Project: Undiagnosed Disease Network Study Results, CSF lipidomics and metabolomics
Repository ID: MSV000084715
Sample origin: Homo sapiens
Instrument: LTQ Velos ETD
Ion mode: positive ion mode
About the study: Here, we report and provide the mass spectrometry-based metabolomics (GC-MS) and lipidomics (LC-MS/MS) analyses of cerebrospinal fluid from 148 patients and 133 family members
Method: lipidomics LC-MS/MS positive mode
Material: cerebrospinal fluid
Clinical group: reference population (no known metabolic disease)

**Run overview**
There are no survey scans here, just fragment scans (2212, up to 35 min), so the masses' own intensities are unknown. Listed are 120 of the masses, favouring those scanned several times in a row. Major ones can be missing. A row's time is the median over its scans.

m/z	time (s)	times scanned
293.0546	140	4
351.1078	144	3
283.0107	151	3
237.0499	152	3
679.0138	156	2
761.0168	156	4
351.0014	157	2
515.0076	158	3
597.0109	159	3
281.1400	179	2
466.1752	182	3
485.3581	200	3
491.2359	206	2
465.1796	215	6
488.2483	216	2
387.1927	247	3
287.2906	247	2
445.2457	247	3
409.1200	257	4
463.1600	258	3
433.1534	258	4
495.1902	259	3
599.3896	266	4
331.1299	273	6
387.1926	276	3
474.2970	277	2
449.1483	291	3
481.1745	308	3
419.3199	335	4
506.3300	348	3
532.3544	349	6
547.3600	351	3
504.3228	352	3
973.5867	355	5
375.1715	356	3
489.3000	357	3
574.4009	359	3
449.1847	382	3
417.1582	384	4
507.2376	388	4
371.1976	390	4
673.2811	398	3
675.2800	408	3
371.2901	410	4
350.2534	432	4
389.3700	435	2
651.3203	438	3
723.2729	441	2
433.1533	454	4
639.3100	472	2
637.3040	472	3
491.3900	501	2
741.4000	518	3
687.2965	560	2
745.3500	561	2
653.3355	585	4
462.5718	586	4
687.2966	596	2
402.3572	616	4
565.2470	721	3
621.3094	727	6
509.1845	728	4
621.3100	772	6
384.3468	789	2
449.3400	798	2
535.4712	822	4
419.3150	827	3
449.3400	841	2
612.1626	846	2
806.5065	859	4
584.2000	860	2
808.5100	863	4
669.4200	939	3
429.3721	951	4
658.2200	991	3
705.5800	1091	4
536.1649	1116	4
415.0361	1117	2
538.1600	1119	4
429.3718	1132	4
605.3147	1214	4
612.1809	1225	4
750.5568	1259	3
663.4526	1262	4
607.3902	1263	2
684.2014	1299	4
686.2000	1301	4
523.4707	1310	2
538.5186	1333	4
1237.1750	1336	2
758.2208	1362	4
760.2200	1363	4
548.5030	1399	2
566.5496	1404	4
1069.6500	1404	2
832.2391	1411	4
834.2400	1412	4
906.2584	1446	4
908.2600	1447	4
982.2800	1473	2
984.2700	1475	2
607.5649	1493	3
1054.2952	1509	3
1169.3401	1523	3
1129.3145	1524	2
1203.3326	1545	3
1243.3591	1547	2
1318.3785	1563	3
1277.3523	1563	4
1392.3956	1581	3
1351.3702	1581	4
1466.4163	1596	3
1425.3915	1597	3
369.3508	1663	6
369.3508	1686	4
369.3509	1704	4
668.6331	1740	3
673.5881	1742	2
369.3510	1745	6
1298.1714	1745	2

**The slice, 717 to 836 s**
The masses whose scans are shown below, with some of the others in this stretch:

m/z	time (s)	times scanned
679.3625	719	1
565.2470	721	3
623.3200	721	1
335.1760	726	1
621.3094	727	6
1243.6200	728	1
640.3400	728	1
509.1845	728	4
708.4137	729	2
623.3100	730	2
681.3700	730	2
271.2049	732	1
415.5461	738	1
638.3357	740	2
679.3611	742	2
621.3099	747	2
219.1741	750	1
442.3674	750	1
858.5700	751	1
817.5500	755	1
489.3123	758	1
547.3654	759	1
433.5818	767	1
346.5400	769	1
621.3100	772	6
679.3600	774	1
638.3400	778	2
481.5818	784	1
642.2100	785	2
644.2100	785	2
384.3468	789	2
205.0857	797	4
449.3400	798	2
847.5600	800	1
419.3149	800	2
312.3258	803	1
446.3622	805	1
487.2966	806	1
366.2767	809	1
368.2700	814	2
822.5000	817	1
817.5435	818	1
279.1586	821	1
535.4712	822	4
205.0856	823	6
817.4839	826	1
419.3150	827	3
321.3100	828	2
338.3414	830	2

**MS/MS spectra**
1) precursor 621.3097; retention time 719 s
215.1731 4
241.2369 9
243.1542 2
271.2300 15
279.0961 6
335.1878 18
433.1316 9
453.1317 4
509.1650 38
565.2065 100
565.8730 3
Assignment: Composition C33H51O7P2+; not identified further. This scan alone may not settle the call. Some main peaks are unassigned, so the spectrum may be mixed.

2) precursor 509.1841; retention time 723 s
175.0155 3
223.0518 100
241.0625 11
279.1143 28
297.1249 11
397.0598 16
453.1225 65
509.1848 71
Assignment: Reads as metal adduct ion. Confidence 0.66.

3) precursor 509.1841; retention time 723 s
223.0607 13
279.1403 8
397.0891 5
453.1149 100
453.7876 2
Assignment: Tentative formulas, best first: C28H29O9+, score 0.10.

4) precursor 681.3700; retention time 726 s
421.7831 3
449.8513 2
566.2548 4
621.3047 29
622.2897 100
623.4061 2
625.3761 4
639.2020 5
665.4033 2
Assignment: Not annotated.

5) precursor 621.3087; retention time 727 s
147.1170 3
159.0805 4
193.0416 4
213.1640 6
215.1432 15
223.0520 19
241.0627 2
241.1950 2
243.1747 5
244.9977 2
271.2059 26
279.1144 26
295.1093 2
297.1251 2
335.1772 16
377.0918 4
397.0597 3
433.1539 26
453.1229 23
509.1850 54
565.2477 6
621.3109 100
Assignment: C33H51O7P2+; most likely C33H50O7P2 as [M+H]+. No structure assigned. Confidence 0.89. Class: Benzene and substituted derivatives. This scan alone may not settle the call.
Peaks:
- 147.1170 C11H15+
- 159.0805 C11H11O+
- 213.1640 C16H21+
- 215.1432 C15H19O+
- 243.1747 C17H23O+
- 271.2059 C19H27O+
- 377.0918 C15H23O7P2+
- 397.0597 C17H19O7P2+
- 433.1539 C19H31O7P2+ (loss of C14H20)
- 453.1229 C21H27O7P2+ (loss of C12H24)
- 509.1850 C25H35O7P2+ (loss of C8H16)
- 565.2477 C29H43O7P2+ (loss of C4H8)
- 621.3109 C33H51O7P2+ precursor
Candidates for C33H50O7P2 [M+H]+, with the chance of each:
- 0.29 CC(C)(C)c1ccc(OP2OCC3(CO2)COP(=O)(Oc2ccc(C(C)(C)C)cc2C(C)(C)C)OC3)c(C(C)(C)C)c1
- 0.03 CC(C)(C)c1ccc(OP2(=O)OCC3(CO2)COP(=O)(c2ccc(C(C)(C)C)cc2C(C)(C)C)OC3)c(C(C)(C)C)c1 (in silico)
- 0.68 other

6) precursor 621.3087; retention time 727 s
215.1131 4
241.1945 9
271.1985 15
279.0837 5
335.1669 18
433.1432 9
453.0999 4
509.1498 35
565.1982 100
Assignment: Composition C33H51O7P2+; not identified further. This scan alone may not settle the call. Some main peaks are unassigned, so the spectrum may be mixed.

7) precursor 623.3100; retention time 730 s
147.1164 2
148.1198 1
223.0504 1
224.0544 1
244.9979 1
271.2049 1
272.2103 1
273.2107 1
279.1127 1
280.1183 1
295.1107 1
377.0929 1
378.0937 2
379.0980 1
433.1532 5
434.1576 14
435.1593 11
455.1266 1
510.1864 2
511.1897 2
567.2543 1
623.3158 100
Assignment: Tentative composition C33H51O7P2+. The selected precursor is its M+2 isotope peak.

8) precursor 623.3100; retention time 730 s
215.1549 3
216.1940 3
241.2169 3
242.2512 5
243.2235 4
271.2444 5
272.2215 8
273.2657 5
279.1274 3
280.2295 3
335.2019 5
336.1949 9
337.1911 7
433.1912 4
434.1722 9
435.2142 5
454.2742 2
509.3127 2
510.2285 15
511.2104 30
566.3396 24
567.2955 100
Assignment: Tentative composition C33H51O7P2+. The selected precursor is its M+2 isotope peak. Confidence 0.52.

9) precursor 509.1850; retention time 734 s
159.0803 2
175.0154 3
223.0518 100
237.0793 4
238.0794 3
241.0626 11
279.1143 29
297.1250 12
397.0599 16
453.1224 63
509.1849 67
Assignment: Reads as metal adduct ion. Confidence 0.66.

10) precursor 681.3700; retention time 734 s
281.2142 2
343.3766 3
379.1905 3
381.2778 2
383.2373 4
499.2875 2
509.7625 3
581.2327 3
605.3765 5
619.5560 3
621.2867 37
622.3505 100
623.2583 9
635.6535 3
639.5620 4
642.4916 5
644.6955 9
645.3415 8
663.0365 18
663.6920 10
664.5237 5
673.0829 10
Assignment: No confident match or formula.

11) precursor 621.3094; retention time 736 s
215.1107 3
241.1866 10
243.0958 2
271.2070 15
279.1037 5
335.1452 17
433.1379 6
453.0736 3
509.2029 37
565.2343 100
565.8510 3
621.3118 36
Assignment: Composition C33H51O7P2+; not identified further. This scan alone may not settle the call. Some main peaks are unassigned, so the spectrum may be mixed.

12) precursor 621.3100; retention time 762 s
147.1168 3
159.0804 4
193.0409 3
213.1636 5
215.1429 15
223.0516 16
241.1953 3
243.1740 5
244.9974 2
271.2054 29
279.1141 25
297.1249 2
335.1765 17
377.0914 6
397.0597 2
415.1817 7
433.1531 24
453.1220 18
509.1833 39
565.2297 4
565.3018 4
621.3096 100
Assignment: C33H51O7P2+; most likely C33H50O7P2 as [M+H]+. No structure assigned. Confidence 0.96. Class: Benzene and substituted derivatives.
Peaks:
- 147.1168 C11H15+
- 159.0804 C11H11O+
- 213.1636 C16H21+
- 215.1429 C15H19O+
- 241.1953 C18H25+
- 243.1740 C17H23O+
- 244.9974 C5H11O7P2+
- 271.2054 C19H27O+
- 377.0914 C15H23O7P2+
- 397.0597 C17H19O7P2+
- 415.1817 C20H33O5P2+
- 433.1531 C19H31O7P2+ (loss of C14H20)
- 453.1220 C21H27O7P2+ (loss of C12H24)
- 509.1833 C25H35O7P2+ (loss of C8H16)
- 621.3096 C33H51O7P2+ precursor

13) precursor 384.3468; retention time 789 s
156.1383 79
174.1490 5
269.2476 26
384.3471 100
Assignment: C23H46NO3+; most likely C23H45NO3 as [M+H]+. No structure assigned. Confidence 0.90.
Peaks:
- 156.1383 C9H18NO+
- 174.1490 C9H20NO2+
- 269.2476 C17H33O2+ (loss of C6H13NO)
- 384.3471 C23H46NO3+ precursor

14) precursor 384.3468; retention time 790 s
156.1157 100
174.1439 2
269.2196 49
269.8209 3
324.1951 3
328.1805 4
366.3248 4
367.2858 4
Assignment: Composition C23H46NO3+; not identified further. This scan alone may not settle the call. Confidence 0.94.

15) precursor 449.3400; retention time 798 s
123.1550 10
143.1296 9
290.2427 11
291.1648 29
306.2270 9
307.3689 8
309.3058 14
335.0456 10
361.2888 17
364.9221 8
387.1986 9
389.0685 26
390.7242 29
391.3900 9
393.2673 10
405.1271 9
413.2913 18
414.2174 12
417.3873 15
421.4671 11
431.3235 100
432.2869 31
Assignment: Tentative composition C26H45N2O4+. This scan alone may not settle the call.

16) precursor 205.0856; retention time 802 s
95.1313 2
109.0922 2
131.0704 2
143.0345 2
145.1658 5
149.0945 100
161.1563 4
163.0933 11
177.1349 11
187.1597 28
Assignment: Tentative composition C12H13O3+. This scan alone may not settle the call. Some main peaks are unassigned, so the spectrum may be mixed.

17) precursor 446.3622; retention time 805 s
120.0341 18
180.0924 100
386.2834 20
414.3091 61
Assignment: Composition C28H48NO3+; not identified further. Confidence 0.95. Class: Carboxylic acids and derivatives. This scan alone may not settle the call.

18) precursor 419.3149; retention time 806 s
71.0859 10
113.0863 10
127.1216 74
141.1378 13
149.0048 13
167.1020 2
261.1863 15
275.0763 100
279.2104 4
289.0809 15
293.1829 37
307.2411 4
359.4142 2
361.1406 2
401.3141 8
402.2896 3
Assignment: Composition C26H43O4+; not identified further. This scan alone may not settle the call. Some main peaks are unassigned, so the spectrum may be mixed.

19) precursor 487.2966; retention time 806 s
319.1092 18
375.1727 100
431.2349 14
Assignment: Tentatively CC(C)(C)c1cc2c(c(C(C)(C)C)c1)OP(=O)(O)Oc1c(cc(C(C)(C)C)cc1C(C)(C)C)C2 (C29H43O4P, [M+H]+). Confidence 0.54. Class: Organic phosphoric acids and derivatives.
Peaks:
- 319.1092 C17H20O4P+ (loss of C12H24)
- 375.1727 C21H28O4P+ (loss of C8H16)
- 431.2349 C25H36O4P+ (loss of C4H8)
Candidates for C29H43O4P [M+H]+, with the chance of each:
- 0.54 CC(C)(C)c1cc2c(c(C(C)(C)C)c1)OP(=O)(O)Oc1c(cc(C(C)(C)C)cc1C(C)(C)C)C2
- 0.04 CC(C)(C)c1ccc2c(C(C)(C)C)c1Cc1c(C(C)(C)C)ccc(c1C(C)(C)C)OP(=O)(O)O2
- 0.04 COP1(=O)Oc2c(cc(C(C)(C)C)cc2C(C)(C)C)-c2cc(C(C)(C)C)cc(C(C)(C)C)c2O1
- 0.04 CC(C)(C)c1cc2c(c(C(C)(C)C)c1)Cc1c(cc(C(C)(C)C)cc1C(C)(C)C)OP(=O)(O)O2
- 0.34 other

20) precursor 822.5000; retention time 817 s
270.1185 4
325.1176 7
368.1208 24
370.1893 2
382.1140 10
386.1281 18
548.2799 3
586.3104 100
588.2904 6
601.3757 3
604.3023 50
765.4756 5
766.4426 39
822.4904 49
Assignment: C48H69N3NaO7+; most likely C48H69N3O7 as [M+Na]+. No structure assigned. This scan alone may not settle the call. Confidence 0.74.
Peaks:
- 586.3104 C34H45NNaO6+
- 766.4426 C44H61N3NaO7+ (loss of C4H8)
Candidates for C48H69N3O7 [M+Na]+, with the chance of each:
- 0.05 CC(C)(C)c1cc(Cn2c(=O)n(Cc3cc(C(C)(C)C)c(O)c(C(C)(C)C)c3)c(=O)n(Cc3cc(C(C)(C)C)c(O)c(C(C)(C)CO)c3)c2=O)cc(C(C)(C)C)c1O (in silico)
- 0.03 CC(C)(C)c1cc(Cn2c(=O)n(Cc3cc(C(C)(C)C)c(O)c(C(C)(C)C)c3)c(=O)n(C(O)c3cc(C(C)(C)C)c(O)c(C(C)(C)C)c3)c2=O)cc(C(C)(C)C)c1O (in silico)
- 0.03 CC(C)(C)c1cc(Cn2c(=O)n(Cc3cc(C(C)(C)C)c(O)c(C(C)(C)C)c3)c(=O)n(Cc3cc(C(C)(C)C)c(O)c(C(C)(C)C)c3O)c2=O)cc(C(C)(C)C)c1O (in silico)
- 0.89 other

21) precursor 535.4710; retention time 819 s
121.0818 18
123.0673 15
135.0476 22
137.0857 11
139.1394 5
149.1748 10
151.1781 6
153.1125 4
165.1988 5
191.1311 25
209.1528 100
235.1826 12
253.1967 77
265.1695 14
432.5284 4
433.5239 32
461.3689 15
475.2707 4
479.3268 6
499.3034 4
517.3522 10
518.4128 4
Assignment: Tentative composition C34H63O4+.
Peaks:
- 209.1528 C13H21O2+
- 253.1967 C19H25+

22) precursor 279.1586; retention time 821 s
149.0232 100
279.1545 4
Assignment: C16H23O4+; most likely C16H22O4 as [M+H]+. No structure assigned. Confidence 0.85. Class: Benzene and substituted derivatives.
Peaks:
- 149.0232 C8H5O3+ (loss of C8H18O)
Candidates for C16H22O4 [M+H]+, with the chance of each:
- 0.34 Dibutyl phthalate, CCCCOC(=O)c1ccccc1C(=O)OCCCC
- 0.05 Diisobutyl phthalate, CC(C)COC(=O)c1ccccc1C(=O)OCC(C)C
- 0.04 Octyl hydrogen phthalate, CCCCCCCCOC(=O)c1ccccc1C(=O)O
- 0.57 other

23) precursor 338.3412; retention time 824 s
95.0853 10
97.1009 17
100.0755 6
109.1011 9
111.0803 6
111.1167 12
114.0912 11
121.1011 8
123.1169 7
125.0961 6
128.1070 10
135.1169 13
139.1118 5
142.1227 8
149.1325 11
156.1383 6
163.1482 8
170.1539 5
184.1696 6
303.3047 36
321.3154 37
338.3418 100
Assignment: Tentatively the lipid FA 22:1 amide (C22H43NO, [M+H]+). Confidence 0.59.
Peaks:
- 95.0853 C7H11+
- 97.1009 C7H13+
- 100.0755 C5H10NO+
- 109.1011 C8H13+
- 111.0803 C7H11O+
- 111.1167 C8H15+
- 114.0912 C6H12NO+
- 121.1011 C9H13+
- 123.1169 C9H15+
- 125.0961 C8H13O+
- 128.1070 C7H14NO+
- 135.1169 C10H15+
- 139.1118 C9H15O+ (loss of C13H29N)
- 142.1227 C8H16NO+ (loss of C14H28)
- 149.1325 C11H17+
- 156.1383 C9H18NO+ (loss of C13H26)
- 163.1482 C12H19+
- 170.1539 C10H20NO+ (loss of C12H24)
- 184.1696 C11H22NO+ (loss of C11H22)
- 303.3047 C22H39+ (loss of H2O + NH3)
- 321.3154 C22H41O+ (loss of NH3)
- 338.3418 C22H44NO+ precursor

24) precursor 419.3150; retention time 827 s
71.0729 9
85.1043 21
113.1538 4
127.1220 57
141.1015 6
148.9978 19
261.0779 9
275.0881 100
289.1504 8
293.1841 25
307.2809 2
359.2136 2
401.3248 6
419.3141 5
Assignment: Tentative composition C26H43O4+. This scan alone may not settle the call. Some main peaks are unassigned, so the spectrum may be mixed.

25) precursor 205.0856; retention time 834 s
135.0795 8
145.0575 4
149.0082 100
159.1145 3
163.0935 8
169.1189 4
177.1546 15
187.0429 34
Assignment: Composition C12H13O3+; not identified further. This scan alone may not settle the call. Some main peaks are unassigned, so the spectrum may be mixed.

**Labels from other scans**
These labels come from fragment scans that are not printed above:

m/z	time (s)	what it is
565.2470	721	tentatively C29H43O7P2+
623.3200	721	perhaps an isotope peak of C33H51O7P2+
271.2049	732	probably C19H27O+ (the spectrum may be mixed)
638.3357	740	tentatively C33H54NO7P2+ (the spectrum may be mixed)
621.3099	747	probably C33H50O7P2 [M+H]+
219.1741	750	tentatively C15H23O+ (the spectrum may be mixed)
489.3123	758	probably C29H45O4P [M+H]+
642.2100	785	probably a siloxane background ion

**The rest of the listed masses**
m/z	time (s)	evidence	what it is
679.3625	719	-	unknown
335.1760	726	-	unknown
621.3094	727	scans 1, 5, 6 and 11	probably C33H50O7P2 [M+H]+
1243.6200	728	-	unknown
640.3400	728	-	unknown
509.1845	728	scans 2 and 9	probably a metal adduct ion
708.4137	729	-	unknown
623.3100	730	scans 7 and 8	perhaps an isotope peak of C33H51O7P2+
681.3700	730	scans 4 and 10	unknown
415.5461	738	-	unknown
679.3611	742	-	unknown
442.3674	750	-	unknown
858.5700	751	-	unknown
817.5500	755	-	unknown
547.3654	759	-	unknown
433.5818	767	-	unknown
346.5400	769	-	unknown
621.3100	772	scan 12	probably C33H50O7P2 [M+H]+
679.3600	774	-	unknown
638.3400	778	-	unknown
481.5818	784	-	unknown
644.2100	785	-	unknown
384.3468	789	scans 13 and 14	probably C23H45NO3 [M+H]+
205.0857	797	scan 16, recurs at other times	tentatively C12H13O3+ (the spectrum may be mixed) (perhaps background, or a peak's tail)
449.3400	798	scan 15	tentatively C26H45N2O4+
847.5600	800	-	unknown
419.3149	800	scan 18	probably C26H43O4+ (the spectrum may be mixed)
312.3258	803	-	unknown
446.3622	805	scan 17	probably C28H48NO3+
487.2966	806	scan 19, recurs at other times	tentatively CC(C)(C)c1cc2c(c(C(C)(C)C)c1)OP(=O)(O)Oc1c(cc(C(C)(C)C)cc1C(C)(C)C)C2, C29H43O4P [M+H]+, usually a lab contaminant (perhaps background, or a peak's tail)
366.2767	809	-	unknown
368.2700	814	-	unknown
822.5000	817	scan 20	probably C48H69N3O7 [M+Na]+
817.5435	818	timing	probably [M+NH4]+ of the molecule that gives 822.5000 (C48H69N3O7)
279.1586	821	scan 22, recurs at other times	probably C16H22O4 [M+H]+ (perhaps background, or a peak's tail)
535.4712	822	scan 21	tentatively C34H63O4+
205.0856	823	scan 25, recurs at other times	probably C12H13O3+ (the spectrum may be mixed) (perhaps background, or a peak's tail)
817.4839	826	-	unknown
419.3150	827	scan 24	tentatively C26H43O4+ (the spectrum may be mixed)
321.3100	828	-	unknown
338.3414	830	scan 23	tentatively FA 22:1 amide, C22H43NO [M+H]+, usually a lab contaminant

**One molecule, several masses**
- At 817 s, 2 masses probably come from one molecule, C48H69N3O7: 822.5000 [M+Na]+ and 817.5435 [M+NH4]+.